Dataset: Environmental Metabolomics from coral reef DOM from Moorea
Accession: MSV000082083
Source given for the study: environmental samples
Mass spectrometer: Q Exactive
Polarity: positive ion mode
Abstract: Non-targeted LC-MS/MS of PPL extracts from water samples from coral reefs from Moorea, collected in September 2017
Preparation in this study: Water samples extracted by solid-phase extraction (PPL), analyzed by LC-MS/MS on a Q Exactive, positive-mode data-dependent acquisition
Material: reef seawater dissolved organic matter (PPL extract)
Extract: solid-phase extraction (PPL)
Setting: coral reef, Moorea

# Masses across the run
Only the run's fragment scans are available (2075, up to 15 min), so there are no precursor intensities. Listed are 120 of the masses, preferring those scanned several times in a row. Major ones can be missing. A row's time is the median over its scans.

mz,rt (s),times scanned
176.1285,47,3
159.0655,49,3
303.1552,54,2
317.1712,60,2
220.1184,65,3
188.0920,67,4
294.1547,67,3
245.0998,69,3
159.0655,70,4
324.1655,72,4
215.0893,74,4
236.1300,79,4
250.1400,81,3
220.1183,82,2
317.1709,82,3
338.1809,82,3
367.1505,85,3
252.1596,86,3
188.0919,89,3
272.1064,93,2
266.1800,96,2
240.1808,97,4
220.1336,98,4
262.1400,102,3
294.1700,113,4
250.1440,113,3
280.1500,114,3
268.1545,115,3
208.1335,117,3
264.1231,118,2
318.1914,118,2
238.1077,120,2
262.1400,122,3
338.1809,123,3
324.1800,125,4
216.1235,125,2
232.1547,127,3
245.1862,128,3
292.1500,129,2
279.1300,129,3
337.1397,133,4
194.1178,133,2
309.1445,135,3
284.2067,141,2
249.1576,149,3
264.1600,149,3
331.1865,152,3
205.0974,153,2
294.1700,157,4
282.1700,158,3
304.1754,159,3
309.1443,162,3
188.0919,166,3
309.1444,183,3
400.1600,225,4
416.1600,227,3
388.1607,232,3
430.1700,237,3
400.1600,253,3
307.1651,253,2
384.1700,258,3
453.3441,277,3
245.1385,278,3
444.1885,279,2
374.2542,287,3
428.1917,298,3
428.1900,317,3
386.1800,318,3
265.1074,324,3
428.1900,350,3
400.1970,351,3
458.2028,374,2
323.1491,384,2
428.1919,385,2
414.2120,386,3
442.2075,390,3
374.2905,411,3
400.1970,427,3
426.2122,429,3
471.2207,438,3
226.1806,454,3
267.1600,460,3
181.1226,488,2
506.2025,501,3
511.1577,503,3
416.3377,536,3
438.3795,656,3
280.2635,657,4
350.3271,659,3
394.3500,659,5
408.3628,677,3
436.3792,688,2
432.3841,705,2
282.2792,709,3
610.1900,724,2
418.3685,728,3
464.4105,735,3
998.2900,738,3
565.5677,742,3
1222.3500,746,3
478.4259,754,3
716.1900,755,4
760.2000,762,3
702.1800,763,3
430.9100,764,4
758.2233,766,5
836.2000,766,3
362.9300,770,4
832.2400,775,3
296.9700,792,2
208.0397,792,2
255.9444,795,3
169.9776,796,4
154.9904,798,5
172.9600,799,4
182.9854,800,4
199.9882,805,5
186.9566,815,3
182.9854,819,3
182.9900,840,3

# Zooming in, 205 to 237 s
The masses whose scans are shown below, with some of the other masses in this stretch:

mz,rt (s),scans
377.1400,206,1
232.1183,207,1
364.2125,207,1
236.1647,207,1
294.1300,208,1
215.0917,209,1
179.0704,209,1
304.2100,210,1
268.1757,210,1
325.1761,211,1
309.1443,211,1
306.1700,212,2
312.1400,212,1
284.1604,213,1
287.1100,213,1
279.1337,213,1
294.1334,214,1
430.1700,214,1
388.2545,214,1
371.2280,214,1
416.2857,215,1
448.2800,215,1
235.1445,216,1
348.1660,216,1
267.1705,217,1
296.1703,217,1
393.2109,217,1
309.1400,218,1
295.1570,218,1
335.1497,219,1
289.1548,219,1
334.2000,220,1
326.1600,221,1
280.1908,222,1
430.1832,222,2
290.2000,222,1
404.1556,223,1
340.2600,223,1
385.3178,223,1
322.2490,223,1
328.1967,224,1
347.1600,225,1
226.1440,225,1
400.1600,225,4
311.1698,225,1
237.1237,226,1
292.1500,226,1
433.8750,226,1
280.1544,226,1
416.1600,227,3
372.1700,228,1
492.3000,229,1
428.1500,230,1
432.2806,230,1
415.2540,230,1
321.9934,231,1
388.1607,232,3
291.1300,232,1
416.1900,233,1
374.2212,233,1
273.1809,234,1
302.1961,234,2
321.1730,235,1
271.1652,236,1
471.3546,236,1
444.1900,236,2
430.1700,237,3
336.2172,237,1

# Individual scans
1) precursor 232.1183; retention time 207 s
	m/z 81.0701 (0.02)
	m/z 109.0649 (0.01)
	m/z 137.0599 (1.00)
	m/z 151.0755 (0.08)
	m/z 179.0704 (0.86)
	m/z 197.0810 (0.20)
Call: The ion is C10H18NO5+. Estimated probability 0.96.
Annotated peaks: 137.0599 C8H9O2+ | 151.0755 C9H11O2+ | 179.0704 C10H11O3+ (2 H2O + NH3 lost) | 197.0810 C10H13O4+ (H2O + NH3 lost)

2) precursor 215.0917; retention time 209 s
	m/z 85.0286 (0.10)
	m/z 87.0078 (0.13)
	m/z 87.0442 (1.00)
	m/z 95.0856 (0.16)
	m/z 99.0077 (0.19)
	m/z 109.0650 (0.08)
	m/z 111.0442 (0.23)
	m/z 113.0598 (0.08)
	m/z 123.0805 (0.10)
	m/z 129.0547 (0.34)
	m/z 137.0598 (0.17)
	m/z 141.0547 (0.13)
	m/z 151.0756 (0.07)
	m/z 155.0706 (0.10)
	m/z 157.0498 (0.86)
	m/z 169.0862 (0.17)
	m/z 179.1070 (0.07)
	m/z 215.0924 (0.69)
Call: Ion C10H15O5+, likely [M+H]+ of C10H14O5; structure open. Estimated probability 0.77.
Annotated peaks: 85.0286 C4H5O2+ | 87.0078 C3H3O3+ | 87.0442 C4H7O2+ | 95.0856 C7H11+ | 99.0077 C4H3O3+ | 109.0650 C7H9O+ | 111.0442 C6H7O2+ | 113.0598 C6H9O2+ | 123.0805 C8H11O+ (C2H4O4 lost) | 129.0547 C6H9O3+ (C4H6O2 lost) | 137.0598 C8H9O2+ (C2H6O3 lost) | 141.0547 C7H9O3+ (C3H6O2 lost) | 151.0756 C9H11O2+ (CH2O2 + H2O lost) | 155.0706 C8H11O3+ (C2H4O2 lost) | 157.0498 C7H9O4+ (C3H6O lost) | 169.0862 C9H13O3+ (CH2O2 lost) | 215.0924 precursor

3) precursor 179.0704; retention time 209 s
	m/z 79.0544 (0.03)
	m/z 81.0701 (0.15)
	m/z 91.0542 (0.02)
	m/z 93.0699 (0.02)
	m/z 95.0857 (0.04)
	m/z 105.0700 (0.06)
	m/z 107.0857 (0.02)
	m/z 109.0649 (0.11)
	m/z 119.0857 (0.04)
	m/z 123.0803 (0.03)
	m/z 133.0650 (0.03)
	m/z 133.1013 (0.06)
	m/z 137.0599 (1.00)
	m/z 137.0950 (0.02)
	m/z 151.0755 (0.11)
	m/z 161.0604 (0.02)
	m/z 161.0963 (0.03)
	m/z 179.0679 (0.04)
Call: Comes out with scan 2, and the two masses fit one molecule, C10H14O5, as [M+H]+ there and [M+H-2H2O]+ here. That would make the ion C10H11O3+.
Annotated peaks: 81.0701 C6H9+ (C4H2O3 lost) | 95.0857 C7H11+ (C3O3 lost) | 105.0700 C8H9+ (C2H2O3 lost) | 109.0649 C7H9O+ (C3H2O2 lost) | 137.0599 C8H9O2+ (C2H2O lost) | 151.0755 C9H11O2+ (CO lost)

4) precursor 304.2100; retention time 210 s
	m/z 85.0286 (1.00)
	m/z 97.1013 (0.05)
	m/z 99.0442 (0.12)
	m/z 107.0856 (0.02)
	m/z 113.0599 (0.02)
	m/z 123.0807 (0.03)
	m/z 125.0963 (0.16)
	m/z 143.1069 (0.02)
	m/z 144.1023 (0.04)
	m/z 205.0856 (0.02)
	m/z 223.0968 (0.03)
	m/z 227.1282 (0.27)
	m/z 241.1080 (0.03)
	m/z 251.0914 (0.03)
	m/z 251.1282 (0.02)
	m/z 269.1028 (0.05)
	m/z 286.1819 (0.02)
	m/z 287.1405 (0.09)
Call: Tentative composition C15H30NO5+. Estimated probability 0.79.
Annotated peaks: 85.0286 C4H5O2+ | 97.1013 C7H13+ | 99.0442 C5H7O2+ | 125.0963 C8H13O+ | 227.1282 C12H19O4+

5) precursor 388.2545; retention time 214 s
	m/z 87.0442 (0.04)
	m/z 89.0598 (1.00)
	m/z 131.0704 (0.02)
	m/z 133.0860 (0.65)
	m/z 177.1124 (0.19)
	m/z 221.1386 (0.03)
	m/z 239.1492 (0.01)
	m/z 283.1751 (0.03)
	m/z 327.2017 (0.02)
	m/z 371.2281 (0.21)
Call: C16H34O9, seen as [M+NH4]+; assigned to Octaethylene glycol, OCCOCCOCCOCCOCCOCCOCCOCCO. Estimated probability 0.91. Likely class: Organooxygen compounds.
Ranked candidates for C16H34O9 [M+NH4]+: Octaethylene glycol, OCCOCCOCCOCCOCCOCCOCCOCCO 0.91 | none of these 0.09
Annotated peaks: 89.0598 C4H9O2+ from *CCOCCO | 133.0860 C6H13O3+ from *CCOCCOCCO | 177.1124 C8H17O4+ from *CCOCCOCCOCCO | 371.2281 C16H35O9+ (NH3 lost)

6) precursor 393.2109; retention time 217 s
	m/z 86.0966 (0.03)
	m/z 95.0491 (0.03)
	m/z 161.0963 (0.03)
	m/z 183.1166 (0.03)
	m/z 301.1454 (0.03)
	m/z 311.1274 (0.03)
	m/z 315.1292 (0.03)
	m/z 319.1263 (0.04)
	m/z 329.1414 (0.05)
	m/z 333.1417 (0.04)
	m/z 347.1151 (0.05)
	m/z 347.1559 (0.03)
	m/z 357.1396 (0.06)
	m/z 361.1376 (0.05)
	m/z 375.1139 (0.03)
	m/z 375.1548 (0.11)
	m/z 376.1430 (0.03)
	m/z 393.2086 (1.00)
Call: Appears at about the same time as scan 5, and together they fit one molecule, C16H34O9, as [M+NH4]+ there and [M+Na]+ here. Without that clue: Fragments with one fitting formula: 95.0491 C6H7O+, 86.0966 C5H12N+. Possible markers: 86.0966 (leucine or isoleucine immonium). No confident formula. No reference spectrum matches.

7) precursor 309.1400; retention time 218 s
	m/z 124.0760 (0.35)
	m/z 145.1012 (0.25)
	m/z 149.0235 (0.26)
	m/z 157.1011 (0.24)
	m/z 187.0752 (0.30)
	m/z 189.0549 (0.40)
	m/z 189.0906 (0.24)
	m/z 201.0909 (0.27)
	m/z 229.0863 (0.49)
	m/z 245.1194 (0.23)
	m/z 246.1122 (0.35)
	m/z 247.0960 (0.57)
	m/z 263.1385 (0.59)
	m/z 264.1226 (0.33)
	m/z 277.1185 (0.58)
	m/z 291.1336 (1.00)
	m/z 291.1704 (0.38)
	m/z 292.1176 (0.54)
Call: Fragments with one fitting formula: 157.1011 C12H13+, 145.1012 C11H13+, 124.0760 C7H10NO+. No confident formula. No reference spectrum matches.

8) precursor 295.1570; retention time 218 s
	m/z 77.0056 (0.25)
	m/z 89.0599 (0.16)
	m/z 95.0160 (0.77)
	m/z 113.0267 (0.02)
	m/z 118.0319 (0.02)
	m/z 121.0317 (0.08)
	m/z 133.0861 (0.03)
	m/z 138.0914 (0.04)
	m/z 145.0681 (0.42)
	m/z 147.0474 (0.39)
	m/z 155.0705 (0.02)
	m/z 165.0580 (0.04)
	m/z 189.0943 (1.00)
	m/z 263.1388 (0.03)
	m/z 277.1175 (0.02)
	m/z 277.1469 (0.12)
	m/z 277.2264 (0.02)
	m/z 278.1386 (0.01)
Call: Mass differences fit H2O to 277.1469. Candidate ion formulas, none certain: C13H27O5S+ 0.79. If right, neutral C13H26O5S, [M+H]+. If C13H27O5S+: fragment formulas: 277.1469 C13H25O4S+, 189.0943 C9H17O2S+, 147.0474 C6H11O2S+, 145.0681 C7H13OS+, 121.0317 C4H9O2S+, 95.0160 C2H7O2S+, 89.0599 C4H9O2+, 77.0056 C2H5OS+. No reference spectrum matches.

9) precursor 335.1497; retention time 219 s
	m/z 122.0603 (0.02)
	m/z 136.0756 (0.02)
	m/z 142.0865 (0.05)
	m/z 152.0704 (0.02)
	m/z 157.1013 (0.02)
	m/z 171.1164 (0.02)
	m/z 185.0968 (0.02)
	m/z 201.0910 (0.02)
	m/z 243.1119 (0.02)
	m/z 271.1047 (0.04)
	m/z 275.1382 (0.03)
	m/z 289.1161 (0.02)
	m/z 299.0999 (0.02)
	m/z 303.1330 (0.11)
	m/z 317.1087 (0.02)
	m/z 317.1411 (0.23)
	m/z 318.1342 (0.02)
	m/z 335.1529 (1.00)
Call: Fragments with one fitting formula: 171.1164 C13H15+, 157.1013 C12H13+, 152.0704 C8H10NO2+, 142.0865 C7H12NO2+, 136.0756 C8H10NO+, 122.0603 C7H8NO+. No confident formula. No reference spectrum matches.

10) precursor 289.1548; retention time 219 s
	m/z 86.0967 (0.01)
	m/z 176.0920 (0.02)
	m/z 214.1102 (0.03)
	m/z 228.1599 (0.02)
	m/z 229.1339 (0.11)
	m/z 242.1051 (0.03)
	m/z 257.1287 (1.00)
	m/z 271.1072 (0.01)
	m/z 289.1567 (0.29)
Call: Tentatively COC(=O)c1ccc(C)cc1C1=NC(C)(C(C)C)C(=O)N1 (C16H20N2O3, [M+H]+). Estimated probability 0.62.
Ranked candidates for C16H20N2O3 [M+H]+: COC(=O)c1ccc(C)cc1C1=NC(C)(C(C)C)C(=O)N1 0.62 | Imazamethabenz methyl (meta), COC(=O)c1cc(C)ccc1C1=NC(C)(C(C)C)C(=O)N1 0.16 | Rollipyrrole, C=CC1=C(C)C(=O)NC1(C=C1NC(=O)C(CC)=C1C)OC 0.06 | CCC1=C(C)C(=O)NC1=Cc1[nH]c(C)c(C(=O)OC)c1C 0.04 | none of these 0.12
Annotated peaks: 229.1339 C14H17N2O+ (C2H4O2 lost) | 257.1287 C15H17N2O2+ (CH4O lost) | 289.1567 precursor

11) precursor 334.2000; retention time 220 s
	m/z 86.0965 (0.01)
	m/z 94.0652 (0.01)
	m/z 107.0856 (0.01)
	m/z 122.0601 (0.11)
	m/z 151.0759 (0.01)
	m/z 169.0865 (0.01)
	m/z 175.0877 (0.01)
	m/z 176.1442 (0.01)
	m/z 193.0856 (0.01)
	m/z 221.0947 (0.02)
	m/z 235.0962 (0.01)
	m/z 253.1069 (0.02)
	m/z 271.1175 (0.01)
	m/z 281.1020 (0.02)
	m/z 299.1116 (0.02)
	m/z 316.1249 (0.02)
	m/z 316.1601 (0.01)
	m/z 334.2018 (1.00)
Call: Tentative composition C19H28NO4+. Estimated probability 0.88.
Annotated peaks: 86.0965 C5H12N+ | 94.0652 C6H8N+ | 107.0856 C8H11+ | 122.0601 C7H8NO+ | 151.0759 C9H11O2+ | 169.0865 C9H13O3+ | 176.1442 C12H18N+ | 193.0856 C11H13O3+ | 235.0962 C13H15O4+ (C6H13N lost) | 334.2018 precursor

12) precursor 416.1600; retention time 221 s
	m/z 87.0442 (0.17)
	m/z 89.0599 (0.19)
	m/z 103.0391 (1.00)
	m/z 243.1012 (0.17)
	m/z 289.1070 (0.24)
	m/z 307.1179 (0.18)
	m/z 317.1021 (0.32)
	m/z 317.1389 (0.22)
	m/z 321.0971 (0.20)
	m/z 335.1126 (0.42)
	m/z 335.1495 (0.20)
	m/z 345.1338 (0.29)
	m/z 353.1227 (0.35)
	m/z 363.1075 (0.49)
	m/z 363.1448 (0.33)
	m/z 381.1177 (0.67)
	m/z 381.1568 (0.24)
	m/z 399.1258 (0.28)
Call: Fragments with one fitting formula: 103.0391 C4H7O3+, 89.0599 C4H9O2+, 87.0442 C4H7O2+. Possible markers: 89.0599 (polyethylene glycol unit). No confident formula. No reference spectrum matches.

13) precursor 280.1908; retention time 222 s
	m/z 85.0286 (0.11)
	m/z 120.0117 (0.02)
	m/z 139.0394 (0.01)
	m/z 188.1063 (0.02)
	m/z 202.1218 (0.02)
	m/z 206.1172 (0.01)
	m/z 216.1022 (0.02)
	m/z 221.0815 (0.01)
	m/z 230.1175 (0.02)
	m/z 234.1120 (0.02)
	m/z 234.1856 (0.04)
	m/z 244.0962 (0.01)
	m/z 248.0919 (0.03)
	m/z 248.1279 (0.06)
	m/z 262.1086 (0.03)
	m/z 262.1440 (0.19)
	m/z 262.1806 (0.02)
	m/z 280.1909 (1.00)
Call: Tentative composition C16H26NO3+.

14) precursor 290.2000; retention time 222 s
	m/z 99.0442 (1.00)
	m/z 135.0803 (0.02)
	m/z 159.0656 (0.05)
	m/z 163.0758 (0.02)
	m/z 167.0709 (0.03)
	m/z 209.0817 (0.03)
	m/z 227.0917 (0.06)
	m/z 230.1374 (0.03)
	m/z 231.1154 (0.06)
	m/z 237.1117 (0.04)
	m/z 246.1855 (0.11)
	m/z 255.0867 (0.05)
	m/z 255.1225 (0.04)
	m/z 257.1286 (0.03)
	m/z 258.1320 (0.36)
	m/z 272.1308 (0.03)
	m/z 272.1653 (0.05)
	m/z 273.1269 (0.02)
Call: No confident formula. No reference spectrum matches.

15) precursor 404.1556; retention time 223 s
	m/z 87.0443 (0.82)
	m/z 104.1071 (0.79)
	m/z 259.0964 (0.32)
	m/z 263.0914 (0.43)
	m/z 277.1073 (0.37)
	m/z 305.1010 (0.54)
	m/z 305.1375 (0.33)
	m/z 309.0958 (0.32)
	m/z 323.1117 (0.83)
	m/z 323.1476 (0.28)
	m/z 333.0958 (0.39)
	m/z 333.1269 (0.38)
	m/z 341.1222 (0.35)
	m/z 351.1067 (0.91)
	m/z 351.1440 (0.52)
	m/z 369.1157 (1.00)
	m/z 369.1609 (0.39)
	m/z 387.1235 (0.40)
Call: The ion is C17H26NO10+. Estimated probability 1.00.
Annotated peaks: 87.0443 C4H7O2+ | 259.0964 C15H15O4+ | 263.0914 C14H15O5+ | 277.1073 C15H17O5+ | 351.1067 C17H19O8+ (2 H2O + NH3 lost)

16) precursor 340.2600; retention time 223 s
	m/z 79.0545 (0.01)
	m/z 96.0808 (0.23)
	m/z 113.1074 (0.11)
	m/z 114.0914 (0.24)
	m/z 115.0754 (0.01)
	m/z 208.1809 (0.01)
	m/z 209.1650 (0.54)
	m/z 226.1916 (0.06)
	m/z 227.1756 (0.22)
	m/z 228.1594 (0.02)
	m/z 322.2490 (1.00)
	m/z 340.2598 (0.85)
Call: The ion is C18H34N3O3+. Estimated probability 0.99.
Annotated peaks: 96.0808 C6H10N+ | 113.1074 C6H13N2+ | 114.0914 C6H12NO+ | 209.1650 C12H21N2O+ | 226.1916 C12H24N3O+ | 227.1756 C12H23N2O2+ | 322.2490 C18H32N3O2+ (H2O lost) | 340.2598 precursor

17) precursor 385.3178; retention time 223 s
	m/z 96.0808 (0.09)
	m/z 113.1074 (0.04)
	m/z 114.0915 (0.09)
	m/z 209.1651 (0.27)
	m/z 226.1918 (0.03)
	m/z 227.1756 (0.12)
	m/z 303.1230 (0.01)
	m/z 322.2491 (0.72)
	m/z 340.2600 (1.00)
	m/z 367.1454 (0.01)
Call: Mass differences fit C2H7N to 340.2600. Candidate ion formulas, none certain: C20H41N4O3+ 0.78. If right, neutral C20H40N4O3, [M+H]+. If C20H41N4O3+: fragments: 340.2600 C18H34N3O3+, 322.2491 C18H32N3O2+, 227.1756 C12H23N2O2+, 209.1651 C12H21N2O+, 114.0915 C6H12NO+, 96.0808 C6H10N+. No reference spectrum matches.

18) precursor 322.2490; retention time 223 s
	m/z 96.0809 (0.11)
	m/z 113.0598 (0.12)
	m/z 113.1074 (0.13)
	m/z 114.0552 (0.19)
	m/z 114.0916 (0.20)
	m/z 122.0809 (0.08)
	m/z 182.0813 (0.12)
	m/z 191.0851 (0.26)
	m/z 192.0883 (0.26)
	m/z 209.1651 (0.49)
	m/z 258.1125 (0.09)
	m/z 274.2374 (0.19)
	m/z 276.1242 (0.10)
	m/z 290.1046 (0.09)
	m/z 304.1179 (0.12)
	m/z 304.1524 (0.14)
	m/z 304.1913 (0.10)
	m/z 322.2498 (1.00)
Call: Tentative composition C18H32N3O2+. This ion alone may not settle the call.

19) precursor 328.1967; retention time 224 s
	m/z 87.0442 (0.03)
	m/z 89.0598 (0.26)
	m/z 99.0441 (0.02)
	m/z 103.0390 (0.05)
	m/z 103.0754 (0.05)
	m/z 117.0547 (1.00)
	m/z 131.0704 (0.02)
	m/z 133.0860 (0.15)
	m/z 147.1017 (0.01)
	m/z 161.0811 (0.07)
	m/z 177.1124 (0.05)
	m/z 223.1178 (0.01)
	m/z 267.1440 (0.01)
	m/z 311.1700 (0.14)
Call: Likely COC(=O)COCCOCCOCCOCCOCCO (C13H26O8, [M+NH4]+). Estimated probability 0.73.
Ranked candidates for C13H26O8 [M+NH4]+: COC(=O)COCCOCCOCCOCCOCCO 0.73 | none of these 0.27
Annotated peaks: 89.0598 C4H9O2+ from *CCOCCO | 103.0390 C4H7O3+ | 103.0754 C5H11O2+ | 117.0547 C5H9O3+ | 133.0860 C6H13O3+ from *CCOCCOCCO | 161.0811 C7H13O4+ | 177.1124 C8H17O4+ from *CCOCCOCCOCCO | 311.1700 C13H27O8+ (NH3 lost)

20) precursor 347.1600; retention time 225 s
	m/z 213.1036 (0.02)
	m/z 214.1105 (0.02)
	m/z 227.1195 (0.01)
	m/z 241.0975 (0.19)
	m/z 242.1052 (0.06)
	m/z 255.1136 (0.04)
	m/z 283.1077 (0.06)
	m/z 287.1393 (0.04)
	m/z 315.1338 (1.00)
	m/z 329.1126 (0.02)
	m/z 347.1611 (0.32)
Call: Tentatively COc1cc(-c2nc3c(n2O)C(=O)CC(C)(C)C3)cc(OC)c1OC or a related isomer (C18H22N2O5, [M+H]+). Estimated probability 0.52.
Annotated peaks: 241.0975 C14H13N2O2+ | 255.1136 C15H15N2O2+ (C3H8O3 lost) | 283.1077 C16H15N2O3+ | 287.1393 C16H19N2O3+ (C2H4O2 lost) | 315.1338 C17H19N2O4+ (CH4O lost) | 347.1611 precursor

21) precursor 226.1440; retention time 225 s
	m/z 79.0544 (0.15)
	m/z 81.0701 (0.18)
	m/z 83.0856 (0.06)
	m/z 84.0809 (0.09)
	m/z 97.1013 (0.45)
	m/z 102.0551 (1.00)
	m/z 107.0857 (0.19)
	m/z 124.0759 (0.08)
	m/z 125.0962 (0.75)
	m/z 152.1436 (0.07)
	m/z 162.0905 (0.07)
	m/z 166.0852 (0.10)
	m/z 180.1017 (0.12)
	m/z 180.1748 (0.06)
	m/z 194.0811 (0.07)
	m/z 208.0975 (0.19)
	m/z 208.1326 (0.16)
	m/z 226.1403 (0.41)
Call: Ion C12H20NO3+, likely [M+H]+ of C12H19NO3; structure open. Estimated probability 0.85. Likely class: Carboxylic acids and derivatives.
Annotated peaks: 79.0544 C6H7+ | 81.0701 C6H9+ | 83.0856 C6H11+ | 84.0809 C5H10N+ | 97.1013 C7H13+ | 102.0551 C4H8NO2+ | 107.0857 C8H11+ | 124.0759 C7H10NO+ | 125.0962 C8H13O+ | 152.1436 C10H18N+ (C2H2O3 lost) | 162.0905 C10H12NO+ | 180.1017 C10H14NO2+ (C2H6O lost) | 208.1326 C12H18NO2+ (H2O lost)

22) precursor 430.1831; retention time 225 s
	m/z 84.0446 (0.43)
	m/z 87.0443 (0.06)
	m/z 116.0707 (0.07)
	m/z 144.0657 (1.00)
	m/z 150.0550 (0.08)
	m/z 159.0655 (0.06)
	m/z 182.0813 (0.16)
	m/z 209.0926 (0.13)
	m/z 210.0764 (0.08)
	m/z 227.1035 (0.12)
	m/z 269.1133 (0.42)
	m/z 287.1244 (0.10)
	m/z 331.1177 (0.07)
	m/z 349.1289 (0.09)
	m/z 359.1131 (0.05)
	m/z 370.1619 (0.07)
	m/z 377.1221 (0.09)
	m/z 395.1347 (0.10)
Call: Tentative composition C18H28N3O9+. Estimated probability 0.54.
Annotated peaks: 84.0446 C4H6NO+ | 87.0443 C4H7O2+ | 116.0707 C5H10NO2+ | 144.0657 C6H10NO3+ | 150.0550 C8H8NO2+ | 159.0655 C7H11O4+ | 182.0813 C9H12NO3+ | 209.0926 C10H13N2O3+ | 210.0764 C10H12NO4+ | 227.1035 C10H15N2O4+ | 269.1133 C12H17N2O5+ | 287.1244 C12H19N2O6+ | 370.1619 C16H24N3O7+ (C2H4O2 lost)

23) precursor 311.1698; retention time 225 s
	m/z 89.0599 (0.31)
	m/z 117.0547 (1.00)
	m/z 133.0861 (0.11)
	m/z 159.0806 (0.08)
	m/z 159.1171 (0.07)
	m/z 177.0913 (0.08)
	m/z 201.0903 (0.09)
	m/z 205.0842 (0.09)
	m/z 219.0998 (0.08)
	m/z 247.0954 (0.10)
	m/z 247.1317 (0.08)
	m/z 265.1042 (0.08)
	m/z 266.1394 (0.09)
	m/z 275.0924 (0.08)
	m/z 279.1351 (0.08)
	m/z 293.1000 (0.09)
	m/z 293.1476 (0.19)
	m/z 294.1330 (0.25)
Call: Appears at about the same time as scan 19, and together they fit one molecule, C13H26O8, as [M+NH4]+ there and [M+H]+ here. Tentatively COC(=O)COCCOCCOCCOCCOCCO (C13H26O8, [M+H]+). A better scan would help confirm this. Estimated probability 0.52.
Ranked candidates for C13H26O8 [M+H]+: COC(=O)COCCOCCOCCOCCOCCO 0.52 | none of these 0.48
Annotated peaks: 89.0599 C4H9O2+ | 117.0547 C5H9O3+ | 133.0861 C6H13O3+ | 159.0806 C11H11O+ | 159.1171 C12H15+ | 177.0913 C11H13O2+

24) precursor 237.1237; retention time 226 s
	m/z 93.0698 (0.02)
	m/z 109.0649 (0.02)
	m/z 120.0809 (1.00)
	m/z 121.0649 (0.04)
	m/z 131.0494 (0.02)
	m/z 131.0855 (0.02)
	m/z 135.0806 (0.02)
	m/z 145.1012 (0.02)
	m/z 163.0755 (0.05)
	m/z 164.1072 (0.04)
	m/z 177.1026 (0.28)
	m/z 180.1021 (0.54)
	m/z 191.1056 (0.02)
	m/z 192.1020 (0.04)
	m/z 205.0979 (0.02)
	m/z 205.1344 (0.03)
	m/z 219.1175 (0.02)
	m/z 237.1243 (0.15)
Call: Tentatively methyl (2S)-2-[(2-aminoacetyl)amino]-3-phenylpropanoate, COC(=O)C(Cc1ccccc1)NC(=O)CN or a related isomer (C12H16N2O3, [M+H]+). Estimated probability 0.53. Likely class: Carboxylic acids and derivatives.
Annotated peaks: 120.0809 C8H10N+ | 163.0755 C10H11O2+ (C2H6N2O lost) | 164.1072 C10H14NO+ (C2H3NO2 lost) | 177.1026 C10H13N2O+ (C2H4O2 lost) | 180.1021 C10H14NO2+ (C2H3NO lost) | 192.1020 C11H14NO2+ (CH3NO lost) | 237.1243 precursor

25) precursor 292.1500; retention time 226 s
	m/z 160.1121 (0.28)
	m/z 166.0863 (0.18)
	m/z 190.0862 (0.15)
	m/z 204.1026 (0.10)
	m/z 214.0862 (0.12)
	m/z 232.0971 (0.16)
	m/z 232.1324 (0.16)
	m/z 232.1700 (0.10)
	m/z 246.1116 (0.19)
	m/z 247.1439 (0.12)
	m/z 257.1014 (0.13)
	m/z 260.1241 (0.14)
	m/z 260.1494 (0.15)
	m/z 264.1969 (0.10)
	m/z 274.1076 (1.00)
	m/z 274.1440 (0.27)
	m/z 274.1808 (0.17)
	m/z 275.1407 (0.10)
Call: Mass differences fit CH4O to 260.1241. No confident formula. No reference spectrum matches.

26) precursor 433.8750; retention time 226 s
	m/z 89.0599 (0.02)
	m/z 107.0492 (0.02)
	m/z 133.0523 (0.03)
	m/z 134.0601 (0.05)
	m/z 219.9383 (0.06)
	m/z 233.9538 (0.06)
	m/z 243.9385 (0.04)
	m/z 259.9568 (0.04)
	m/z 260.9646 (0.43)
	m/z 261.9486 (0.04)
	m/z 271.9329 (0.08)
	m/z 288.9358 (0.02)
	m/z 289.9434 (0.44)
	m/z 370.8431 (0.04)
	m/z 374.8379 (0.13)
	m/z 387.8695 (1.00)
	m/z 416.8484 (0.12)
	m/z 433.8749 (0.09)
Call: Likely inorganic or metal-containing ion. Estimated probability 0.80.

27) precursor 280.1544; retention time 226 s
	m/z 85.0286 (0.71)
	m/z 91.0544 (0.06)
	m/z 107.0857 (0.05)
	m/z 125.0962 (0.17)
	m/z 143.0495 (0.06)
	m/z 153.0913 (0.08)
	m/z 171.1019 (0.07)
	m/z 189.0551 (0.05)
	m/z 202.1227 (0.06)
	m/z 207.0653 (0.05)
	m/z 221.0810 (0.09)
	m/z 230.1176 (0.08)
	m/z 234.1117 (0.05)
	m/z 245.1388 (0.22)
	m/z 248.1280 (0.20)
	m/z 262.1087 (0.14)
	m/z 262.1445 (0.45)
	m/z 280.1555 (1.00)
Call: The ion is C15H22NO4+. A better scan would help confirm this. Estimated probability 0.98.
Annotated peaks: 85.0286 C4H5O2+ | 91.0544 C7H7+ | 107.0857 C8H11+ | 125.0962 C8H13O+ | 143.0495 C10H7O+ | 153.0913 C9H13O2+ | 171.1019 C9H15O3+ | 202.1227 C13H16NO+ (C2H6O3 lost) | 207.0653 C11H11O4+ (C4H11N lost) | 221.0810 C12H13O4+ (C3H9N lost) | 230.1176 C14H16NO2+ | 234.1117 C13H16NO3+ (C2H6O lost) | 248.1280 C14H18NO3+ (CH4O lost) | 262.1445 C15H20NO3+ (H2O lost) | 280.1555 precursor

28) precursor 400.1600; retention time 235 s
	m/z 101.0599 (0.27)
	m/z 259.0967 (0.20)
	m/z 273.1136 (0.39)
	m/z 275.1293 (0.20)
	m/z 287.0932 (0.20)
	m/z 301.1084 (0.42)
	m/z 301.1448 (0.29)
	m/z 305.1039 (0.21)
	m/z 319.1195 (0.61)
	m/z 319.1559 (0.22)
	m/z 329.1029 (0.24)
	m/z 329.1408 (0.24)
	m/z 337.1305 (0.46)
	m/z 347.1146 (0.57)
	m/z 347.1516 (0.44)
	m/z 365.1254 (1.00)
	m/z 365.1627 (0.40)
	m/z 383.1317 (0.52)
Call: The ion is C18H26NO9+. A better scan would help confirm this.

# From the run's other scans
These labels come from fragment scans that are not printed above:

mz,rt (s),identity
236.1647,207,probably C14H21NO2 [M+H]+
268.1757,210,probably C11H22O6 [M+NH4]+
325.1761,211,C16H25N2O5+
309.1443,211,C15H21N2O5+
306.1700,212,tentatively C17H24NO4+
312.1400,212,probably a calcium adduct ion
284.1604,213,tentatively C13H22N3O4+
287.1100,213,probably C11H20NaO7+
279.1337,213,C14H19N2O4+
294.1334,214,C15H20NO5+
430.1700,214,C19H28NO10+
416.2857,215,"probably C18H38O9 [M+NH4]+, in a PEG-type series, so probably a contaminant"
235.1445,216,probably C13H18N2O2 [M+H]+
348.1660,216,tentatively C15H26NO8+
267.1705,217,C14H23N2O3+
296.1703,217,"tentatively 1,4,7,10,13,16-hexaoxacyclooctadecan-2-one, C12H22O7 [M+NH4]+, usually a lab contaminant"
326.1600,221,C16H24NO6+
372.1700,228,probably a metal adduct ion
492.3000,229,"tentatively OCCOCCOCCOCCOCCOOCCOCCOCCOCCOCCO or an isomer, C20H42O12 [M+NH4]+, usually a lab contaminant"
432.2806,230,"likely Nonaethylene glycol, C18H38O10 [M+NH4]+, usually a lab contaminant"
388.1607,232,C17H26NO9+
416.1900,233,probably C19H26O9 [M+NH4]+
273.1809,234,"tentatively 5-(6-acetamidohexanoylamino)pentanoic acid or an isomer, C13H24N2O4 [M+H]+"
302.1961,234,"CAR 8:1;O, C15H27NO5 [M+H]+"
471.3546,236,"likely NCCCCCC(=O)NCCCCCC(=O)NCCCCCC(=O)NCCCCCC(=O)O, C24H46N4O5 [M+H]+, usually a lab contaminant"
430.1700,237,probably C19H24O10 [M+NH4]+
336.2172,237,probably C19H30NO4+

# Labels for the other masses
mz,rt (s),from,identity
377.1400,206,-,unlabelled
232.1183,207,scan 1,C10H18NO5+
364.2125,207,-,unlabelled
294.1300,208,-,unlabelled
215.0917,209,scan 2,probably C10H14O5 [M+H]+
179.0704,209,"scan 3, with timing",probably [M+H-2H2O]+ of the molecule that gives 215.0917 (C10H14O5)
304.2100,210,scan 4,tentatively C15H30NO5+
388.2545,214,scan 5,"Octaethylene glycol, C16H34O9 [M+NH4]+, usually a lab contaminant"
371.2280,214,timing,"probably [M+H]+ of the molecule that gives 388.2545 (Octaethylene glycol), usually a lab contaminant"
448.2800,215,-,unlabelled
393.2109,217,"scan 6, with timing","probably [M+Na]+ of the molecule that gives 388.2545 (Octaethylene glycol), usually a lab contaminant"
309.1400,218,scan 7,unlabelled
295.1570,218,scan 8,unlabelled
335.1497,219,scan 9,unlabelled
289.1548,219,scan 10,"tentatively COC(=O)c1ccc(C)cc1C1=NC(C)(C(C)C)C(=O)N1, C16H20N2O3 [M+H]+"
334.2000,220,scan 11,tentatively C19H28NO4+
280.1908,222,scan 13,tentatively C16H26NO3+
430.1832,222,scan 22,tentatively C18H28N3O9+
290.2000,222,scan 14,unlabelled
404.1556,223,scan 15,C17H26NO10+
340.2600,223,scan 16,C18H34N3O3+
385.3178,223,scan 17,unlabelled
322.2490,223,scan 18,tentatively C18H32N3O2+
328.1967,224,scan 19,"likely COC(=O)COCCOCCOCCOCCOCCO, C13H26O8 [M+NH4]+, usually a lab contaminant"
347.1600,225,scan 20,"tentatively COc1cc(-c2nc3c(n2O)C(=O)CC(C)(C)C3)cc(OC)c1OC or an isomer, C18H22N2O5 [M+H]+"
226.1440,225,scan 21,probably C12H19NO3 [M+H]+
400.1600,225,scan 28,probably C18H26NO9+
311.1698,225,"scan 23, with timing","probably [M+H]+ of the molecule that gives 328.1967 (likely COC(=O)COCCOCCOCCOCCOCCO), usually a lab contaminant"
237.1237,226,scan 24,"tentatively methyl (2S)-2-[(2-aminoacetyl)amino]-3-phenylpropanoate or an isomer, C12H16N2O3 [M+H]+"
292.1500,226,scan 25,unlabelled
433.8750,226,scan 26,probably an inorganic or metal-containing ion
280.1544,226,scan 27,probably C15H22NO4+
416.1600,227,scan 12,unlabelled
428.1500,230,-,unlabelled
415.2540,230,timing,"probably [M+H]+ of the molecule that gives 432.2806 (likely Nonaethylene glycol), usually a lab contaminant"
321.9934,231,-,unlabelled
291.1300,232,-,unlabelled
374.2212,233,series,"likely a PEG-type polymer or detergent, one of a series 44.026 Da apart in neutral mass"
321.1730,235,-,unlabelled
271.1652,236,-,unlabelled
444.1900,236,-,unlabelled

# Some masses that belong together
- At 209 s, 2 masses probably come from one molecule, C10H14O5: 215.0917 [M+H]+ and 179.0704 [M+H-2H2O]+.
- At 214 s, 3 masses probably come from one molecule, Octaethylene glycol (C16H34O9), usually a lab contaminant: 388.2545 [M+NH4]+, 371.2280 [M+H]+ and 393.2109 [M+Na]+.
- At 224 s, 2 masses probably come from one molecule, likely COC(=O)COCCOCCOCCOCCOCCO (C13H26O8), usually a lab contaminant: 328.1967 [M+NH4]+ and 311.1698 [M+H]+.
- At 230 s, 2 masses probably come from one molecule, likely Nonaethylene glycol (C18H38O10), usually a lab contaminant: 432.2806 [M+NH4]+ and 415.2540 [M+H]+.